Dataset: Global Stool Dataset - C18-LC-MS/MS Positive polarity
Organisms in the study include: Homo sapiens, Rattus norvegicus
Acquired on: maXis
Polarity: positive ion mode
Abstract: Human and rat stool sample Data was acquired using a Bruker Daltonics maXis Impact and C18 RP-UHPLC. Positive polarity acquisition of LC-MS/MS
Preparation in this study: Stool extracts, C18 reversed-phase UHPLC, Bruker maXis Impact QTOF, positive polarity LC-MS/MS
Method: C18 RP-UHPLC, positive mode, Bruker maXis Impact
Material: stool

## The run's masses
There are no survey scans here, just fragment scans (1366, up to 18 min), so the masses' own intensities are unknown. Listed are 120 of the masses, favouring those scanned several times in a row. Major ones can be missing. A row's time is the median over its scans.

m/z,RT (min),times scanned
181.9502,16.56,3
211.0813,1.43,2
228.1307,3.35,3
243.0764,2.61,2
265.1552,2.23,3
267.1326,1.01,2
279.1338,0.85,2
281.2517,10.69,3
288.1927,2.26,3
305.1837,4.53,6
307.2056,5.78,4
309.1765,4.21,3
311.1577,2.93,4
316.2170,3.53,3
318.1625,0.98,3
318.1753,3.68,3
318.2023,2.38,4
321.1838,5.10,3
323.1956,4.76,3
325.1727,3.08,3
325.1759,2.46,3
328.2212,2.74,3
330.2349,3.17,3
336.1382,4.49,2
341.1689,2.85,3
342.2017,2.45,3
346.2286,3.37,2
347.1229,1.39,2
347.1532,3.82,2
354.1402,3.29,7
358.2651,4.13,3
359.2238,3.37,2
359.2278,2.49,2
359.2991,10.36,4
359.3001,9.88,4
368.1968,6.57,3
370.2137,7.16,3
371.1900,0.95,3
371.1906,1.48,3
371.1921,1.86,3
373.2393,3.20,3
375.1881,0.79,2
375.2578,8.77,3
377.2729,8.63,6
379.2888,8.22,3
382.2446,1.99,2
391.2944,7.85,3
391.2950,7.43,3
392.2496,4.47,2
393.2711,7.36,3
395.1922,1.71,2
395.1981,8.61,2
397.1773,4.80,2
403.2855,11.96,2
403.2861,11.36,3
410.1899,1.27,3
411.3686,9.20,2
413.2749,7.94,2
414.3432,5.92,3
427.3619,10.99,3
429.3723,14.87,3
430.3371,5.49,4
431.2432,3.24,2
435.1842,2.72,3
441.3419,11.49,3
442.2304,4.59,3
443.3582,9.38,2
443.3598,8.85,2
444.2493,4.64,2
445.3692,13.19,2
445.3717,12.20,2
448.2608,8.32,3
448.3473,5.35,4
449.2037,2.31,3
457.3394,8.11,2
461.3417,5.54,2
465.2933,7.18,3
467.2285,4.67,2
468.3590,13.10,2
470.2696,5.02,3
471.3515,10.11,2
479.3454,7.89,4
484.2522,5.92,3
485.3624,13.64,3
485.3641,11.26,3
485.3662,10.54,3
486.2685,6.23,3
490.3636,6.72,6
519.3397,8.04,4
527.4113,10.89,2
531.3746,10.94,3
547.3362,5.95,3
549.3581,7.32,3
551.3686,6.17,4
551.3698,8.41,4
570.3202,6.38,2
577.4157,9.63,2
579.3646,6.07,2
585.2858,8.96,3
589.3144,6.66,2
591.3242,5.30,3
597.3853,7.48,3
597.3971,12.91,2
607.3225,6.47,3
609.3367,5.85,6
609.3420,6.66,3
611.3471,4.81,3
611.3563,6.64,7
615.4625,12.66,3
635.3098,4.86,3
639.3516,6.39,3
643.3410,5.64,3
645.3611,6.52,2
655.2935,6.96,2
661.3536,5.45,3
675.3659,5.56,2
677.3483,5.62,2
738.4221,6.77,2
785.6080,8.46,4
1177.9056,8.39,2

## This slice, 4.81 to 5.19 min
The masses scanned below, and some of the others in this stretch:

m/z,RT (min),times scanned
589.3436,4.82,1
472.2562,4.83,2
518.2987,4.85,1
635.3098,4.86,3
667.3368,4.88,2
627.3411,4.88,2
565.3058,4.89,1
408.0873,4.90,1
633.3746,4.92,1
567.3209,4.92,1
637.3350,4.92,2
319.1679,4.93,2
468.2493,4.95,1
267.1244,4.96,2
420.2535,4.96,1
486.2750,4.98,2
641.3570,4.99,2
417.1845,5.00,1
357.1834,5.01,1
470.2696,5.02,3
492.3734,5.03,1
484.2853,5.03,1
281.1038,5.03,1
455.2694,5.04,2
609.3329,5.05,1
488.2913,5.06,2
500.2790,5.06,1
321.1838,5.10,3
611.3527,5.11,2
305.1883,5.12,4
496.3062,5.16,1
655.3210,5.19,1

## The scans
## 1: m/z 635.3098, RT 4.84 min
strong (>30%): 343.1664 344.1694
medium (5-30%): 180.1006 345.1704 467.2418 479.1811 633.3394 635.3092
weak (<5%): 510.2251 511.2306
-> Ion formula probably C34H43N4O8+. This spectrum alone may not be enough to confirm it. Estimated probability 0.57.
Fragment ions: m/z 635.3092 precursor; m/z 511.2306 C29H35O8+; m/z 180.1006 C10H14NO2+

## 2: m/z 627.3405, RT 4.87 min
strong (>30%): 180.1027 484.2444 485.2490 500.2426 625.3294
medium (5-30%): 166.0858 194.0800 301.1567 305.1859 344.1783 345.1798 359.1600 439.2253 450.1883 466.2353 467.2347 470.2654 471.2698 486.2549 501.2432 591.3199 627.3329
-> Precursor loses 2 H2O to 591.3199. No confident formula. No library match.

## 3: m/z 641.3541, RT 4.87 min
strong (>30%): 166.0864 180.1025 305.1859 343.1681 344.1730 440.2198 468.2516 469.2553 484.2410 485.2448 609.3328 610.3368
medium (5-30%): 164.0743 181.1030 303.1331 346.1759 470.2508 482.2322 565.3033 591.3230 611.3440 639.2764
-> Precursor loses CH2O to 611.3440. No confident formula. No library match.

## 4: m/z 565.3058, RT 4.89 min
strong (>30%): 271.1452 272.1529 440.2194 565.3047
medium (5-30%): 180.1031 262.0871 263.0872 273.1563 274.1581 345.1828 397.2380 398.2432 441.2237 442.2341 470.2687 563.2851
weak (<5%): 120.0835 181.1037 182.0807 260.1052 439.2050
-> Ion formula probably C31H41N4O6+. Estimated probability 0.58.
Fragment ions: m/z 565.3047 precursor; m/z 398.2432 C23H32N3O3+; m/z 262.0871 C17H12NO2+; m/z 260.1052 C18H14NO+; m/z 182.0807 C9H12NO3+

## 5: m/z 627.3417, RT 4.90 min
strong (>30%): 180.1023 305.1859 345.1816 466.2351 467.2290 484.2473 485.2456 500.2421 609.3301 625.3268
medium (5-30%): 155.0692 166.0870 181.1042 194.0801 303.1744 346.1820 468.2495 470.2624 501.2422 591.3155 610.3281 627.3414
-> Precursor loses H2O to 609.3301. Ranked ion formulas (unconfirmed): C38H47N2O6+ 0.14. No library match.

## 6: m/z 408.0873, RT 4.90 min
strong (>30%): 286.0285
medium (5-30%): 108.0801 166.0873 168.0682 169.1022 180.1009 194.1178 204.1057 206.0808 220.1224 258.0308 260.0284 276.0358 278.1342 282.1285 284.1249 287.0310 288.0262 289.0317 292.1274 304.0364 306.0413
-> Ion formula probably C19H19ClNO7+. This scan alone may not settle the call.

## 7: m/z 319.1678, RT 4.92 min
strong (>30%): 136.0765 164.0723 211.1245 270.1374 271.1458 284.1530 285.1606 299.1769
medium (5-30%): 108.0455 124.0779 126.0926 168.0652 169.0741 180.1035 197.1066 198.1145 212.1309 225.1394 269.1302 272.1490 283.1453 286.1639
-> Precursor loses 2 H2O to 283.1453. Fragments with one fitting formula: 136.0765 C8H10NO+. Often a marker: 136.0765 (tyrosine immonium); isomers are possible. Ranked ion formulas (unconfirmed): C14H27N2O4S+ 0.28. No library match.

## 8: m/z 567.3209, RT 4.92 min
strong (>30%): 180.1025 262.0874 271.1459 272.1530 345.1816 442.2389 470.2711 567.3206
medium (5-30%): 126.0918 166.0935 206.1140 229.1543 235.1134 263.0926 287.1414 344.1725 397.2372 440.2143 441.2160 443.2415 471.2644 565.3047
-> Fragments with one fitting formula: 126.0918 C7H12NO+. No confident formula. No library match.

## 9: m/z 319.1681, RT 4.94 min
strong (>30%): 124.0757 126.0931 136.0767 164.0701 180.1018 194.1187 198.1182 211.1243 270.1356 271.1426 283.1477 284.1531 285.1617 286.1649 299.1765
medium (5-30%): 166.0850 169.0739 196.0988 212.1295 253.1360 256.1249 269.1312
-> Precursor loses 2 H2O to 283.1477. No confident formula. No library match.

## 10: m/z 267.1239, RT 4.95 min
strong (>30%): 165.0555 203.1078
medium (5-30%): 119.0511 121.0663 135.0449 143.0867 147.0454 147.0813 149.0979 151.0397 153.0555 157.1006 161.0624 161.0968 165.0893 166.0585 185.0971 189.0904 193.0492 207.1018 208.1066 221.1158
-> Composition C14H19O5+; not identified further. Estimated probability 0.98.
Fragment ions: m/z 221.1158 C13H17O3+; m/z 207.1018 C12H15O3+; m/z 203.1078 C13H15O2+; m/z 193.0492 C10H9O4+; m/z 189.0904 C12H13O2+; m/z 185.0971 C13H13O+; m/z 165.0893 C10H13O2+; m/z 165.0555 C9H9O3+; m/z 161.0968 C11H13O+; m/z 157.1006 C12H13+; m/z 153.0555 C8H9O3+; m/z 151.0397 C8H7O3+; m/z 147.0813 C10H11O+; m/z 135.0449 C8H7O2+

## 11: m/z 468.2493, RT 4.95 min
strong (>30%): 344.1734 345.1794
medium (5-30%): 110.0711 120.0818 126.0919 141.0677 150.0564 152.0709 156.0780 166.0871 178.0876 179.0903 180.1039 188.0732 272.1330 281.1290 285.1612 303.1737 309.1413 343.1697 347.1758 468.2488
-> Ion formula probably C26H34N3O5+. This spectrum alone may not be enough to confirm it. Estimated probability 0.67.
Fragment ions: m/z 468.2488 precursor; m/z 347.1758 C22H23N2O2+; m/z 345.1794 C19H25N2O4+; m/z 343.1697 C24H23O2+; m/z 309.1413 C15H21N2O5+; m/z 303.1737 C22H23O+; m/z 281.1290 C17H17N2O2+; m/z 179.0903 C7H15O5+; m/z 166.0871 C9H12NO2+; m/z 152.0709 C8H10NO2+; m/z 126.0919 C7H12NO+; m/z 120.0818 C8H10N+; m/z 110.0711 C5H8N3+

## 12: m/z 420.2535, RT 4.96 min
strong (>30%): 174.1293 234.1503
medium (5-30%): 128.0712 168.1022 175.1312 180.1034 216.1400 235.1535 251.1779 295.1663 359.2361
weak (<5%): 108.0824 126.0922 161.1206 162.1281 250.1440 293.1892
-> Ion formula probably C22H34N3O5+.

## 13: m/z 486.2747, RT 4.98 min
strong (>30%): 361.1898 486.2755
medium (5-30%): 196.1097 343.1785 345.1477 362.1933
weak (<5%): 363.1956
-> No confident formula. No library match.

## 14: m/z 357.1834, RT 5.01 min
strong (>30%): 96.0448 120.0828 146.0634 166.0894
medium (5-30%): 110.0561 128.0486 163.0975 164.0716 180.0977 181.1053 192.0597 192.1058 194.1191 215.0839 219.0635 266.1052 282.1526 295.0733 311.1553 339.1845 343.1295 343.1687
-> Precursor loses C2H5NO2 to 282.1526. Ranked ion formulas (unconfirmed): C17H29N2O4S+ 0.10. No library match.

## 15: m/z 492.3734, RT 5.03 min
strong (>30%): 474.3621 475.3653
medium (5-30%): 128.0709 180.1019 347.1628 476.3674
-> C29H50NO5+; most likely C29H49NO5 as [M+H]+. No structure assigned.

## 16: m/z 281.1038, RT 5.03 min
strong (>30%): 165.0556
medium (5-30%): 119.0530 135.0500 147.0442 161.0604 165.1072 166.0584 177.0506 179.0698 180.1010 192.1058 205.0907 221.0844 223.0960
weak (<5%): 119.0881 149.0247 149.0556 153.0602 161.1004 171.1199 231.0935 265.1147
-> Ion formula probably C14H17O6+. This scan alone may not settle the call.

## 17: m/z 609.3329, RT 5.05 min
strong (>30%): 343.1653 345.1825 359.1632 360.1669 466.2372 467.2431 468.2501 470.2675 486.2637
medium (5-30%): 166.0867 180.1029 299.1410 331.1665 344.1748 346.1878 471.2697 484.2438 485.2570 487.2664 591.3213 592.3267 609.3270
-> C33H45N4O7+; most likely C33H44N4O7 as [M+H]+. No structure assigned. Estimated probability 0.84. Class: Tetrapyrroles and derivatives. This scan alone may not settle the call.
Fragment ions: m/z 609.3270 precursor; m/z 591.3213 C33H43N4O6+; m/z 486.2637 C31H36NO4+; m/z 467.2431 C28H35O6+; m/z 466.2372 C31H32NO3+; m/z 359.1632 C24H23O3+; m/z 344.1748 C22H22N3O+; m/z 343.1653 C19H23N2O4+; m/z 299.1410 C22H19O+; m/z 180.1029 C10H14NO2+; m/z 166.0867 C9H12NO2+

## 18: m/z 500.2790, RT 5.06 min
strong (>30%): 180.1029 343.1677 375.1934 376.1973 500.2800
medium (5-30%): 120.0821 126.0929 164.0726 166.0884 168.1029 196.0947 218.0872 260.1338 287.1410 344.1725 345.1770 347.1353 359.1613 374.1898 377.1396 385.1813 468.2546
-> Precursor loses CH4O to 468.2546. Fragments with one fitting formula: 168.1029 C9H14NO2+. No confident formula. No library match.

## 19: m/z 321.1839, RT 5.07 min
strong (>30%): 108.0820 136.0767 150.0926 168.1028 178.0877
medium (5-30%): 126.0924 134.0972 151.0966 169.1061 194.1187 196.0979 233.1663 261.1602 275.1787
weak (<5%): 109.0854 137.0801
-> Fragments with one fitting formula: 168.1028 C9H14NO2+, 134.0972 C9H12N+. No confident formula. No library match.

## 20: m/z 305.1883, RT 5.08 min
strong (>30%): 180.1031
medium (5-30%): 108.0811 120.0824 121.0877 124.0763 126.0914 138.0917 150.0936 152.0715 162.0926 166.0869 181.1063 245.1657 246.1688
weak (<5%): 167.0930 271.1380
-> Composition C17H25N2O3+; not identified further.

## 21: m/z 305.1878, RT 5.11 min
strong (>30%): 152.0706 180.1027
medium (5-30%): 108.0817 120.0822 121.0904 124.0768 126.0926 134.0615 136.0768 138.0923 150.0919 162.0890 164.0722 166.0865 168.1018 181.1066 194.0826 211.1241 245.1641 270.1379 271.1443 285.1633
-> C17H25N2O3+; most likely C17H24N2O3 as [M+H]+. No structure assigned. This scan alone may not settle the call. Estimated probability 0.71.
Fragment ions: m/z 271.1443 C16H19N2O2+; m/z 245.1641 C15H21N2O+; m/z 211.1241 C14H15N2+; m/z 180.1027 C10H14NO2+; m/z 168.1018 C9H14NO2+; m/z 166.0865 C9H12NO2+; m/z 152.0706 C8H10NO2+; m/z 150.0919 C9H12NO+; m/z 138.0923 C8H12NO+; m/z 108.0817 C7H10N+

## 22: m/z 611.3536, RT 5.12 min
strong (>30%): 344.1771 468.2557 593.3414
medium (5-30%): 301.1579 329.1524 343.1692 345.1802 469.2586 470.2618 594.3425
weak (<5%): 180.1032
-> Precursor loses H2O to 593.3414. Ranked ion formulas (unconfirmed): C31H51N2O10+ 0.64. If C31H51N2O10+: peaks explained: 593.3414 C31H49N2O9+, 468.2557 C24H38NO8+, 343.1692 C12H27N2O9+. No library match.

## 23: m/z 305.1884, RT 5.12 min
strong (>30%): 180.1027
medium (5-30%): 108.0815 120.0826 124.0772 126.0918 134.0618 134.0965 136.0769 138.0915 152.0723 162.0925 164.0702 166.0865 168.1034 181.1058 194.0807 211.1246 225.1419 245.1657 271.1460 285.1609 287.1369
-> Ion formula probably C17H25N2O3+. This scan alone may not settle the call. Estimated probability 0.73.
Fragment ions: m/z 245.1657 C15H21N2O+; m/z 194.0807 C10H12NO3+; m/z 180.1027 C10H14NO2+; m/z 166.0865 C9H12NO2+; m/z 164.0702 C9H10NO2+; m/z 138.0915 C8H12NO+; m/z 134.0965 C9H12N+; m/z 126.0918 C7H12NO+; m/z 108.0815 C7H10N+

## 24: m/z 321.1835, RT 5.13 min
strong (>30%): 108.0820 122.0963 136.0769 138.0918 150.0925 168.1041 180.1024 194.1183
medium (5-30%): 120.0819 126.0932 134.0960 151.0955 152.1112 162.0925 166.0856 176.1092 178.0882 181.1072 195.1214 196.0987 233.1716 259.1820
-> Ion formula probably C17H25N2O4+. This ion alone may not settle the call.

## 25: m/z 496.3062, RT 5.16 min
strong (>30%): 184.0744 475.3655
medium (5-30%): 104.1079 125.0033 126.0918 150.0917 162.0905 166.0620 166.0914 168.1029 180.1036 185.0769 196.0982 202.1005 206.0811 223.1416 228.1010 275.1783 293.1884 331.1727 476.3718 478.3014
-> A weak lead: PC 15:0, C23H46NO8P, [M+H]+. This scan alone may not settle the call. Estimated probability 0.51.
Fragment ions: m/z 293.1884 C14H30O4P+; m/z 275.1783 C14H28O3P+; m/z 228.1010 C14H14NO2+; m/z 206.0811 C11H12NO3+; m/z 168.1029 C9H14NO2+; m/z 166.0620 C5H13NO3P+; m/z 162.0905 C10H12NO+; m/z 150.0917 C9H12NO+; m/z 126.0918 C7H12NO+; m/z 104.1079 C5H14NO+

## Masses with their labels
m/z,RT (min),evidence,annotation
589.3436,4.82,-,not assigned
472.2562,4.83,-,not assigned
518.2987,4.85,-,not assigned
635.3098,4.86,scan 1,tentatively C34H43N4O8+
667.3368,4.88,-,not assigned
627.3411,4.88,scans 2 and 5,not assigned
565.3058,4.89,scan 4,tentatively C31H41N4O6+
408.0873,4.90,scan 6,tentatively C19H19ClNO7+
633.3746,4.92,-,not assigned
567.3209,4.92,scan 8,not assigned
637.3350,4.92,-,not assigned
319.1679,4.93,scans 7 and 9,not assigned
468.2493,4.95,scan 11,tentatively C26H34N3O5+
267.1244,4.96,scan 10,C14H19O5+
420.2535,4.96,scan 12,tentatively C22H34N3O5+
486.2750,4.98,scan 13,not assigned
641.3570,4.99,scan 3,not assigned
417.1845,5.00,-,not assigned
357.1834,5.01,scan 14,not assigned
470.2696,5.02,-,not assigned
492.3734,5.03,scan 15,probably C29H49NO5 [M+H]+
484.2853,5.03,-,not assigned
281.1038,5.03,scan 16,tentatively C14H17O6+
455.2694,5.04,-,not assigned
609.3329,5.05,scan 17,probably C33H44N4O7 [M+H]+
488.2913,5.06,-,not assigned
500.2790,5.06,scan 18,not assigned
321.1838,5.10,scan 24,tentatively C17H25N2O4+
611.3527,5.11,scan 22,not assigned
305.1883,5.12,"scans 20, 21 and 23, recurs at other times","probably C17H24N2O3 [M+H]+ (perhaps background, or a peak's tail)"
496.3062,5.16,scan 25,"tentatively PC 15:0, C23H46NO8P [M+H]+"
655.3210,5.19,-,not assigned